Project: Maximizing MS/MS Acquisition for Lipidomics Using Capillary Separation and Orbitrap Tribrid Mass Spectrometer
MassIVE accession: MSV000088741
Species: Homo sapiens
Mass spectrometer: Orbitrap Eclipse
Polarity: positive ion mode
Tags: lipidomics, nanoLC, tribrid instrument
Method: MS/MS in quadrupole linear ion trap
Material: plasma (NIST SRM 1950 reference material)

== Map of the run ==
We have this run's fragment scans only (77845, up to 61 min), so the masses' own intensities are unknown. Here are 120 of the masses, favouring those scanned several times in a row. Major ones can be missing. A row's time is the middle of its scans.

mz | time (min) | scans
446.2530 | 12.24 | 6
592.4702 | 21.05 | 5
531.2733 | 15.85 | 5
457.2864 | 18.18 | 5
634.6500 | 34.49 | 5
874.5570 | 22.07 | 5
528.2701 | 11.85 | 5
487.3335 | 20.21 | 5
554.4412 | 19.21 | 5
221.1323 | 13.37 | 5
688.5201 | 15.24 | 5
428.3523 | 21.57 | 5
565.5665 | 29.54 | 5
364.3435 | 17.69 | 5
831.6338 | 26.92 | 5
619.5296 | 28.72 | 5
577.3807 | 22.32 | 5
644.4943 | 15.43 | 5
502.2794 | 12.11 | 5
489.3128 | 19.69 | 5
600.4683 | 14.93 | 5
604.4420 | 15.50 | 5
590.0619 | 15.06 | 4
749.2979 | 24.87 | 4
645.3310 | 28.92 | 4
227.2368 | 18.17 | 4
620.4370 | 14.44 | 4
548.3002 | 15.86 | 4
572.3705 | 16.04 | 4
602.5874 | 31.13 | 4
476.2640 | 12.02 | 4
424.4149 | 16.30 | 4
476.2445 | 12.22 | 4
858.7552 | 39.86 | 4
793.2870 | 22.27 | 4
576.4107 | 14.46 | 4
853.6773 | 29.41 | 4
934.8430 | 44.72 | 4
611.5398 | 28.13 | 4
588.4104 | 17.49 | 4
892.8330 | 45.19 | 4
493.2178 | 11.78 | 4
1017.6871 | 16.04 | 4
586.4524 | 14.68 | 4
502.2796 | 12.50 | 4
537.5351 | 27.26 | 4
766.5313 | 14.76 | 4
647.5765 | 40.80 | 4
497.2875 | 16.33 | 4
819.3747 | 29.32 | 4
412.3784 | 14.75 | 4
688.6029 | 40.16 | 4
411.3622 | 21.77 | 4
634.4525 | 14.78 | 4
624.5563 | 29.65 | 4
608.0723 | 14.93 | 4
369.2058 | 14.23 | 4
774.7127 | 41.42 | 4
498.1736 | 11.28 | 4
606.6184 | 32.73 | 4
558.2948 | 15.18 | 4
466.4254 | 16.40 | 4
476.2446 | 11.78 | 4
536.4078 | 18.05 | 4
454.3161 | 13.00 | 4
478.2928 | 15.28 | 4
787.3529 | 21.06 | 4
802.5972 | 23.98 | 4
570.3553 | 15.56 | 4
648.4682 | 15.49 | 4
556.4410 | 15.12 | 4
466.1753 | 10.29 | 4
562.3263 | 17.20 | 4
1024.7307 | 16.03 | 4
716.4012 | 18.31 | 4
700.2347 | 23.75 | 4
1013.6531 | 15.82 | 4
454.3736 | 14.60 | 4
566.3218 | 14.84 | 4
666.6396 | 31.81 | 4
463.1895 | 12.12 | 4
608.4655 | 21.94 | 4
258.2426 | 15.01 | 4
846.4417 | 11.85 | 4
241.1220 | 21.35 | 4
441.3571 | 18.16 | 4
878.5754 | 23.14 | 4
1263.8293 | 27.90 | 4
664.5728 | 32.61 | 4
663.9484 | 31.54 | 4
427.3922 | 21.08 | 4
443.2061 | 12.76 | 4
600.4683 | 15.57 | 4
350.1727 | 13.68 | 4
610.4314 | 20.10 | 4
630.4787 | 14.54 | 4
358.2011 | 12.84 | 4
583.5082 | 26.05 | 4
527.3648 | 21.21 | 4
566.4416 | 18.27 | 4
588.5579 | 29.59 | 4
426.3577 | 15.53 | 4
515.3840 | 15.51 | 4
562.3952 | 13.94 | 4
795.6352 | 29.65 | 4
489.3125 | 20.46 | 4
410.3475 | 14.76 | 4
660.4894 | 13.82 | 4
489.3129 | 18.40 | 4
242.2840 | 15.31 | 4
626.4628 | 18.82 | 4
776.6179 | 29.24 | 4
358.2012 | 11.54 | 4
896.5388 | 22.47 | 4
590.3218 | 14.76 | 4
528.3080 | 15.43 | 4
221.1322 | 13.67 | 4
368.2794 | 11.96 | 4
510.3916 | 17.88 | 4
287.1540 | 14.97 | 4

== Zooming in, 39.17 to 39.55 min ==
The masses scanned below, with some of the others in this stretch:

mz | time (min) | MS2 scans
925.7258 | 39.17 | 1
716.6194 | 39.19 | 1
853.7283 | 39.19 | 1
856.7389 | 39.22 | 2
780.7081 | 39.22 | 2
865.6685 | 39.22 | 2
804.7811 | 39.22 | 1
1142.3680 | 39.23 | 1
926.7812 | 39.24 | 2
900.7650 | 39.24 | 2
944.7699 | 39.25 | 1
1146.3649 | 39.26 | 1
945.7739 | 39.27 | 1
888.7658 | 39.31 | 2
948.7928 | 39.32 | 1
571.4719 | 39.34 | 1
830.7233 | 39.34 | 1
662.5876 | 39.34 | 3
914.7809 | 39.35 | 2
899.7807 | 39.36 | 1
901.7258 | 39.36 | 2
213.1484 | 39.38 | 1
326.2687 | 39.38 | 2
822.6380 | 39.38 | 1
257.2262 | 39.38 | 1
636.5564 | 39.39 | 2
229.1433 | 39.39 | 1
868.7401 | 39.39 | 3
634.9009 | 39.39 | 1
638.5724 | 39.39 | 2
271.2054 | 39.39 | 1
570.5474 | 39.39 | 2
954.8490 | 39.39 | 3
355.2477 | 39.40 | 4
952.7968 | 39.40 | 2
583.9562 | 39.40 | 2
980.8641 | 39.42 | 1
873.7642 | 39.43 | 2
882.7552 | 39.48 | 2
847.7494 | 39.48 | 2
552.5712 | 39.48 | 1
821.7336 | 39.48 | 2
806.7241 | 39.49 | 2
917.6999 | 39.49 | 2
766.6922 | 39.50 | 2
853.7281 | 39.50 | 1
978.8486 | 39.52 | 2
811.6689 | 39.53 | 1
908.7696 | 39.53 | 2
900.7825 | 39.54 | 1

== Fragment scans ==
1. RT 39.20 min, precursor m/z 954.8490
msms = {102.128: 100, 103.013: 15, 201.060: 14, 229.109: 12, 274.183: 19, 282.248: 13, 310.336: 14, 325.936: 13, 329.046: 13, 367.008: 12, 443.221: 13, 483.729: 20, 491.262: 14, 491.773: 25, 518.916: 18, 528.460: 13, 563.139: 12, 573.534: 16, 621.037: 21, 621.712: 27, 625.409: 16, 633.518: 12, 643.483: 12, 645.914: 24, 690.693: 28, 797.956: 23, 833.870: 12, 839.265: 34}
Ion formula C61H112NO6+; adduct and structure open. Much of the strong signal is not assigned to this ion.

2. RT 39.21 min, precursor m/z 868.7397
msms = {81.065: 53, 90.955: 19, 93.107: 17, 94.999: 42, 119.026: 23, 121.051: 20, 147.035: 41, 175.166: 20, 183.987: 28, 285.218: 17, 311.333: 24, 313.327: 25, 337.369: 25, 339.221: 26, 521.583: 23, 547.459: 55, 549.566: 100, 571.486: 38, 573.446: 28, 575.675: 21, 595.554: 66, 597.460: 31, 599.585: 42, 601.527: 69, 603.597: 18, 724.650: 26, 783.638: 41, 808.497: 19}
Tentative composition C55H98NO6+.

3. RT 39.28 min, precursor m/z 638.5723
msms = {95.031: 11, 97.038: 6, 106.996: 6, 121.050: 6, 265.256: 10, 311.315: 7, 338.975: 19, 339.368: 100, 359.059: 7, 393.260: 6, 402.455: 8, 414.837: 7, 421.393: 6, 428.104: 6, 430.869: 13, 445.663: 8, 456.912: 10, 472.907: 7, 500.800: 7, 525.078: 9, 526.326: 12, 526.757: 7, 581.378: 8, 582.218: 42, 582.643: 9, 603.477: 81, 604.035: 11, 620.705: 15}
Tentative composition C39H76NO5+. This scan alone may not settle the call. Much of the strong signal is not assigned to this ion.

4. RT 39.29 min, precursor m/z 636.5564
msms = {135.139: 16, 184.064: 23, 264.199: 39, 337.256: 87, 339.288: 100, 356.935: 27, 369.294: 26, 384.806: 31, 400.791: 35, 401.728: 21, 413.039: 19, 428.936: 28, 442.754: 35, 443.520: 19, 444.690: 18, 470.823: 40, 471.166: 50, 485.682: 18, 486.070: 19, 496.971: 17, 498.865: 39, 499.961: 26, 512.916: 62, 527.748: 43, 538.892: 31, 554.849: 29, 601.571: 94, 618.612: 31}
Tentative composition C39H74NO5+.

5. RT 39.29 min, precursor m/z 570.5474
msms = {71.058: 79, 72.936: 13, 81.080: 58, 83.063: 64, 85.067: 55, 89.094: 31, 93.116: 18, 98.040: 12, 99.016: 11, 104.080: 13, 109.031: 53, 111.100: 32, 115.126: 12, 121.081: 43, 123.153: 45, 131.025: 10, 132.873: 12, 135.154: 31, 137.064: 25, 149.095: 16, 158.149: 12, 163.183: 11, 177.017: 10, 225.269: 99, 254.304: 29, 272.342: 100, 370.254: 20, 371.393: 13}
Formula: undetermined. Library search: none.

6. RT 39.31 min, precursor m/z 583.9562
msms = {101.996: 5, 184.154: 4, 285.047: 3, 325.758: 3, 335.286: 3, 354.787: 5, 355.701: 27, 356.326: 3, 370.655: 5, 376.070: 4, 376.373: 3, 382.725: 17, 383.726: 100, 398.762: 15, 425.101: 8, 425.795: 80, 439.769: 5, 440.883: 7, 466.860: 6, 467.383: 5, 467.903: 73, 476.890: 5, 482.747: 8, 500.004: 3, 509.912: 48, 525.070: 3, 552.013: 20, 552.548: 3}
Likely inorganic or metal-containing ion. (p = 0.65)

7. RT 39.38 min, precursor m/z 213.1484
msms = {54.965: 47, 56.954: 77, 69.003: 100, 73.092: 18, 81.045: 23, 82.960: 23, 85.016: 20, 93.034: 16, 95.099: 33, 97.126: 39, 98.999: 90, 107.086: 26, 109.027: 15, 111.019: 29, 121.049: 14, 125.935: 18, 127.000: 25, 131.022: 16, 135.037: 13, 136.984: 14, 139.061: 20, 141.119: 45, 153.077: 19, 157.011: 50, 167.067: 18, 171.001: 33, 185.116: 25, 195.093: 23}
Precursor loses C2H4 to 185.116. Formula: undetermined. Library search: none.

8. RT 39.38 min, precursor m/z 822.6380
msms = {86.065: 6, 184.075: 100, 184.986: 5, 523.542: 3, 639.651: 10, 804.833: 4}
Probably PC O-40:5, C48H88NO7P, as [M+H]+. (p = 0.74).
Peak assignments: 184.075 C12H10NO+

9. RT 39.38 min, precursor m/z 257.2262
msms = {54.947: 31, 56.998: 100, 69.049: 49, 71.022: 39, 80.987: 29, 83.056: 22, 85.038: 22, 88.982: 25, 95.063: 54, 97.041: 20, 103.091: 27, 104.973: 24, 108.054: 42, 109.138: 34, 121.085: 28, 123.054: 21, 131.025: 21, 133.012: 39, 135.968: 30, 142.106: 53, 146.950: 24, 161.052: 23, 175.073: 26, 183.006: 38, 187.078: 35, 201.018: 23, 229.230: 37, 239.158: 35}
Precursor loses CO to 229.230. Formula: undetermined. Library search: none.

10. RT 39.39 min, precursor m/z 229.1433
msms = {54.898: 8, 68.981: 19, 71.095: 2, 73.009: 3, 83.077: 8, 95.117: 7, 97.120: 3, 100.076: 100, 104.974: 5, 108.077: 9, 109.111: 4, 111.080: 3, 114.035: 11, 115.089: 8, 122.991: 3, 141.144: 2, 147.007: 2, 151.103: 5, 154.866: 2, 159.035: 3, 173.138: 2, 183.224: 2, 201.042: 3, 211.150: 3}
Tentative composition C12H21O4+. Another ion of the same compound would help confirm this. Much of the strong signal is not assigned to this ion.

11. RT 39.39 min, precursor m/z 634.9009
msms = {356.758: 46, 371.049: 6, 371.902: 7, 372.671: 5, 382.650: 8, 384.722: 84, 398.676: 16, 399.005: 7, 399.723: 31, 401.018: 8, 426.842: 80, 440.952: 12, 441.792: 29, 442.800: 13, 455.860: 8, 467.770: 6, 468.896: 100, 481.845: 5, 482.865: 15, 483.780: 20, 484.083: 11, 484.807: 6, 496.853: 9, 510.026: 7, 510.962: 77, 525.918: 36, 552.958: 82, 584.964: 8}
Likely inorganic or metal-containing ion. (p = 0.65)

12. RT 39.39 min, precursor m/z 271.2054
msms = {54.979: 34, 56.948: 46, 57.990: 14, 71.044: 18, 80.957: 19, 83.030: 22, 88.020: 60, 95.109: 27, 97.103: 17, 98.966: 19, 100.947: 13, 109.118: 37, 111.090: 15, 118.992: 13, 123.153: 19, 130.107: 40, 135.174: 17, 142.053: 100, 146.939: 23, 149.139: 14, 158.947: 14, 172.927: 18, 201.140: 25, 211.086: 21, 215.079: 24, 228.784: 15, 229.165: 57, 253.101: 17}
Formula: undetermined. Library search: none.

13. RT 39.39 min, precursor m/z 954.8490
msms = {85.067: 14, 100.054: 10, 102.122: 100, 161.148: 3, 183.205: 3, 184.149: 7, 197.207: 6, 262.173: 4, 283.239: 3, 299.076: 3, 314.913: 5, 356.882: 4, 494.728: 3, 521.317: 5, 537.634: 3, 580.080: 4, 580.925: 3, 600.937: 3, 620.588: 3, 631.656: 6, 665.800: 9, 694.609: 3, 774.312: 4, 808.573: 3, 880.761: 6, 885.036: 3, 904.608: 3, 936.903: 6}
Tentative composition C61H112NO6+. Much of the strong signal is not assigned to this ion.

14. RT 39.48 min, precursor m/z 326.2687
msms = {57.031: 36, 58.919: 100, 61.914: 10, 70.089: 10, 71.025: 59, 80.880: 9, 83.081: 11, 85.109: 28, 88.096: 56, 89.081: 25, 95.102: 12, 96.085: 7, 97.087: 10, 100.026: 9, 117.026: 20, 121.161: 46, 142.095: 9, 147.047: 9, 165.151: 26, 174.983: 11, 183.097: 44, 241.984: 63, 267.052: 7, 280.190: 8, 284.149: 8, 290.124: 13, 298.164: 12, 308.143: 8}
Tentative composition C19H36NO3+. Much of the strong signal is not assigned to this ion.

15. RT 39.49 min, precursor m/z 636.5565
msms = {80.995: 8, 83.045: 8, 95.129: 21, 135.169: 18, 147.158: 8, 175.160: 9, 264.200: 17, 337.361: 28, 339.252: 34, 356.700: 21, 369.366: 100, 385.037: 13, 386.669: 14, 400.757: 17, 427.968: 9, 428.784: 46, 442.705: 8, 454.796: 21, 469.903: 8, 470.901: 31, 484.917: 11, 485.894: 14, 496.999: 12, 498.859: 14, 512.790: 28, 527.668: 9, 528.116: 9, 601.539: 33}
Tentative composition C39H74NO5+. This scan alone may not settle the call. Much of the strong signal is not assigned to this ion.

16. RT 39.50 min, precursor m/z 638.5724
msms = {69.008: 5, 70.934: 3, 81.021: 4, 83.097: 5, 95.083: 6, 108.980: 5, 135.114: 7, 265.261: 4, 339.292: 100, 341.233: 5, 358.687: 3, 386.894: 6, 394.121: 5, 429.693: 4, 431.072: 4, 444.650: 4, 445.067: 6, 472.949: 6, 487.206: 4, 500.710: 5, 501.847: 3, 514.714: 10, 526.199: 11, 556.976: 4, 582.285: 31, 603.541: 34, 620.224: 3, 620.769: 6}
Ion formula C39H76NO5+; adduct and structure open. (p = 0.97). Likely class: Glycerolipids.
Peak assignments: 339.292 C24H37N+•

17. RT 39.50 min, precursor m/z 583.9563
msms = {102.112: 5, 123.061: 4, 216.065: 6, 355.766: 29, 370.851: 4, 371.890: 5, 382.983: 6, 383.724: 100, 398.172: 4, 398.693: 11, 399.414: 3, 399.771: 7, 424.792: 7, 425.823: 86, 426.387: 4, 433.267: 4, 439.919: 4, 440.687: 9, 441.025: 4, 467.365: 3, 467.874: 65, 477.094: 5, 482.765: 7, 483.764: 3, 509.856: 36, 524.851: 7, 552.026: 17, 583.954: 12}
Likely inorganic or metal-containing ion. (p = 0.65)

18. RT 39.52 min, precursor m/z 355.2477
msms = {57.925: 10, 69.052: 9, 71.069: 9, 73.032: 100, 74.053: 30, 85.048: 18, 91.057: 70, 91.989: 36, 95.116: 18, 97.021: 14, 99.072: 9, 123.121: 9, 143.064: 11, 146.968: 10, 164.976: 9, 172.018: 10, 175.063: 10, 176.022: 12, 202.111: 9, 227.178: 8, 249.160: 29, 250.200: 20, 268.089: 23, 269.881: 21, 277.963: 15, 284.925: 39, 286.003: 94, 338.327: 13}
Likely siloxane background ion. This scan alone may not settle the call. (p = 0.93)

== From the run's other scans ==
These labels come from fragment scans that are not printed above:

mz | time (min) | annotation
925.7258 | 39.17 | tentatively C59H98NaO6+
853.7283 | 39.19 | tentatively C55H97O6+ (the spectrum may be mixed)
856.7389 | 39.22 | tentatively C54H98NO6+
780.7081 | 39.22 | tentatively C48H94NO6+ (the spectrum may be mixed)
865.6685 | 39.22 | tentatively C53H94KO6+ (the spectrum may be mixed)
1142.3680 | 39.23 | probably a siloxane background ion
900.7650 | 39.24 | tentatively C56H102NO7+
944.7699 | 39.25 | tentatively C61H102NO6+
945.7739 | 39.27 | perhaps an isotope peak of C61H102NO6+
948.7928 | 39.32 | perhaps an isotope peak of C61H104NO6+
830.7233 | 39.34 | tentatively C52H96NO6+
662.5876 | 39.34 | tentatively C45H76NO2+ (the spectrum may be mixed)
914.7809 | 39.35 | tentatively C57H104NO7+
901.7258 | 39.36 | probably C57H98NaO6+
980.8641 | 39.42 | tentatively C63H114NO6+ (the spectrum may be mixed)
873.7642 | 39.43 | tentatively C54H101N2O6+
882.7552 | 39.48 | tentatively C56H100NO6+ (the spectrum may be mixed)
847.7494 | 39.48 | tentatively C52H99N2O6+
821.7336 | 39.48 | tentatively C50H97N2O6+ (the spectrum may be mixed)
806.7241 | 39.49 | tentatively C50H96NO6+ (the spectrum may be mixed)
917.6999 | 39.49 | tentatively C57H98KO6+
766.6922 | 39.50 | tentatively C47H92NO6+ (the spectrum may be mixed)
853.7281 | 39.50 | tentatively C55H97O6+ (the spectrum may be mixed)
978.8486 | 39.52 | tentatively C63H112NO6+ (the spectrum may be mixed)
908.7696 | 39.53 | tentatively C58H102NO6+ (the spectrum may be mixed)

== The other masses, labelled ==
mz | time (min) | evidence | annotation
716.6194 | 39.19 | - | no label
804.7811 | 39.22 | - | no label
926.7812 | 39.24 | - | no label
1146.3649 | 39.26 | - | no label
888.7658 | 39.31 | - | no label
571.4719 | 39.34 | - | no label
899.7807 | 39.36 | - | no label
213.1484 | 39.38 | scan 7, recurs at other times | no label (perhaps background, or a peak's tail)
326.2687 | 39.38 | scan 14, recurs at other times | tentatively C19H36NO3+ (the spectrum may be mixed) (perhaps background, or a peak's tail)
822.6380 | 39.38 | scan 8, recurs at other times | likely PC O-40:5, C48H88NO7P [M+H]+ (perhaps background, or a peak's tail)
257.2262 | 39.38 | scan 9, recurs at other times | no label (perhaps background, or a peak's tail)
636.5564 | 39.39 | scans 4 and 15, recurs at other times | tentatively C39H74NO5+ (perhaps background, or a peak's tail)
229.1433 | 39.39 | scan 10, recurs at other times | tentatively C12H21O4+ (the spectrum may be mixed) (perhaps background, or a peak's tail)
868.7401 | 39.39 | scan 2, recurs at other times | tentatively C55H98NO6+ (perhaps background, or a peak's tail)
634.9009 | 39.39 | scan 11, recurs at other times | probably an inorganic or metal-containing ion (perhaps background, or a peak's tail)
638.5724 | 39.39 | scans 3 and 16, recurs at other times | tentatively C39H76NO5+ (the spectrum may be mixed) (perhaps background, or a peak's tail)
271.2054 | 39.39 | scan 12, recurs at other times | no label (perhaps background, or a peak's tail)
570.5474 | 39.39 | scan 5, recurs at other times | no label (perhaps background, or a peak's tail)
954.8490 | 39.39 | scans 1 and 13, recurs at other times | probably C61H112NO6+ (the spectrum may be mixed) (perhaps background, or a peak's tail)
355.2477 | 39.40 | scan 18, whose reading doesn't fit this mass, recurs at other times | no label (perhaps background, or a peak's tail)
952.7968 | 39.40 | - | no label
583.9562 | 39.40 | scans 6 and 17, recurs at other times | probably an inorganic or metal-containing ion (perhaps background, or a peak's tail)
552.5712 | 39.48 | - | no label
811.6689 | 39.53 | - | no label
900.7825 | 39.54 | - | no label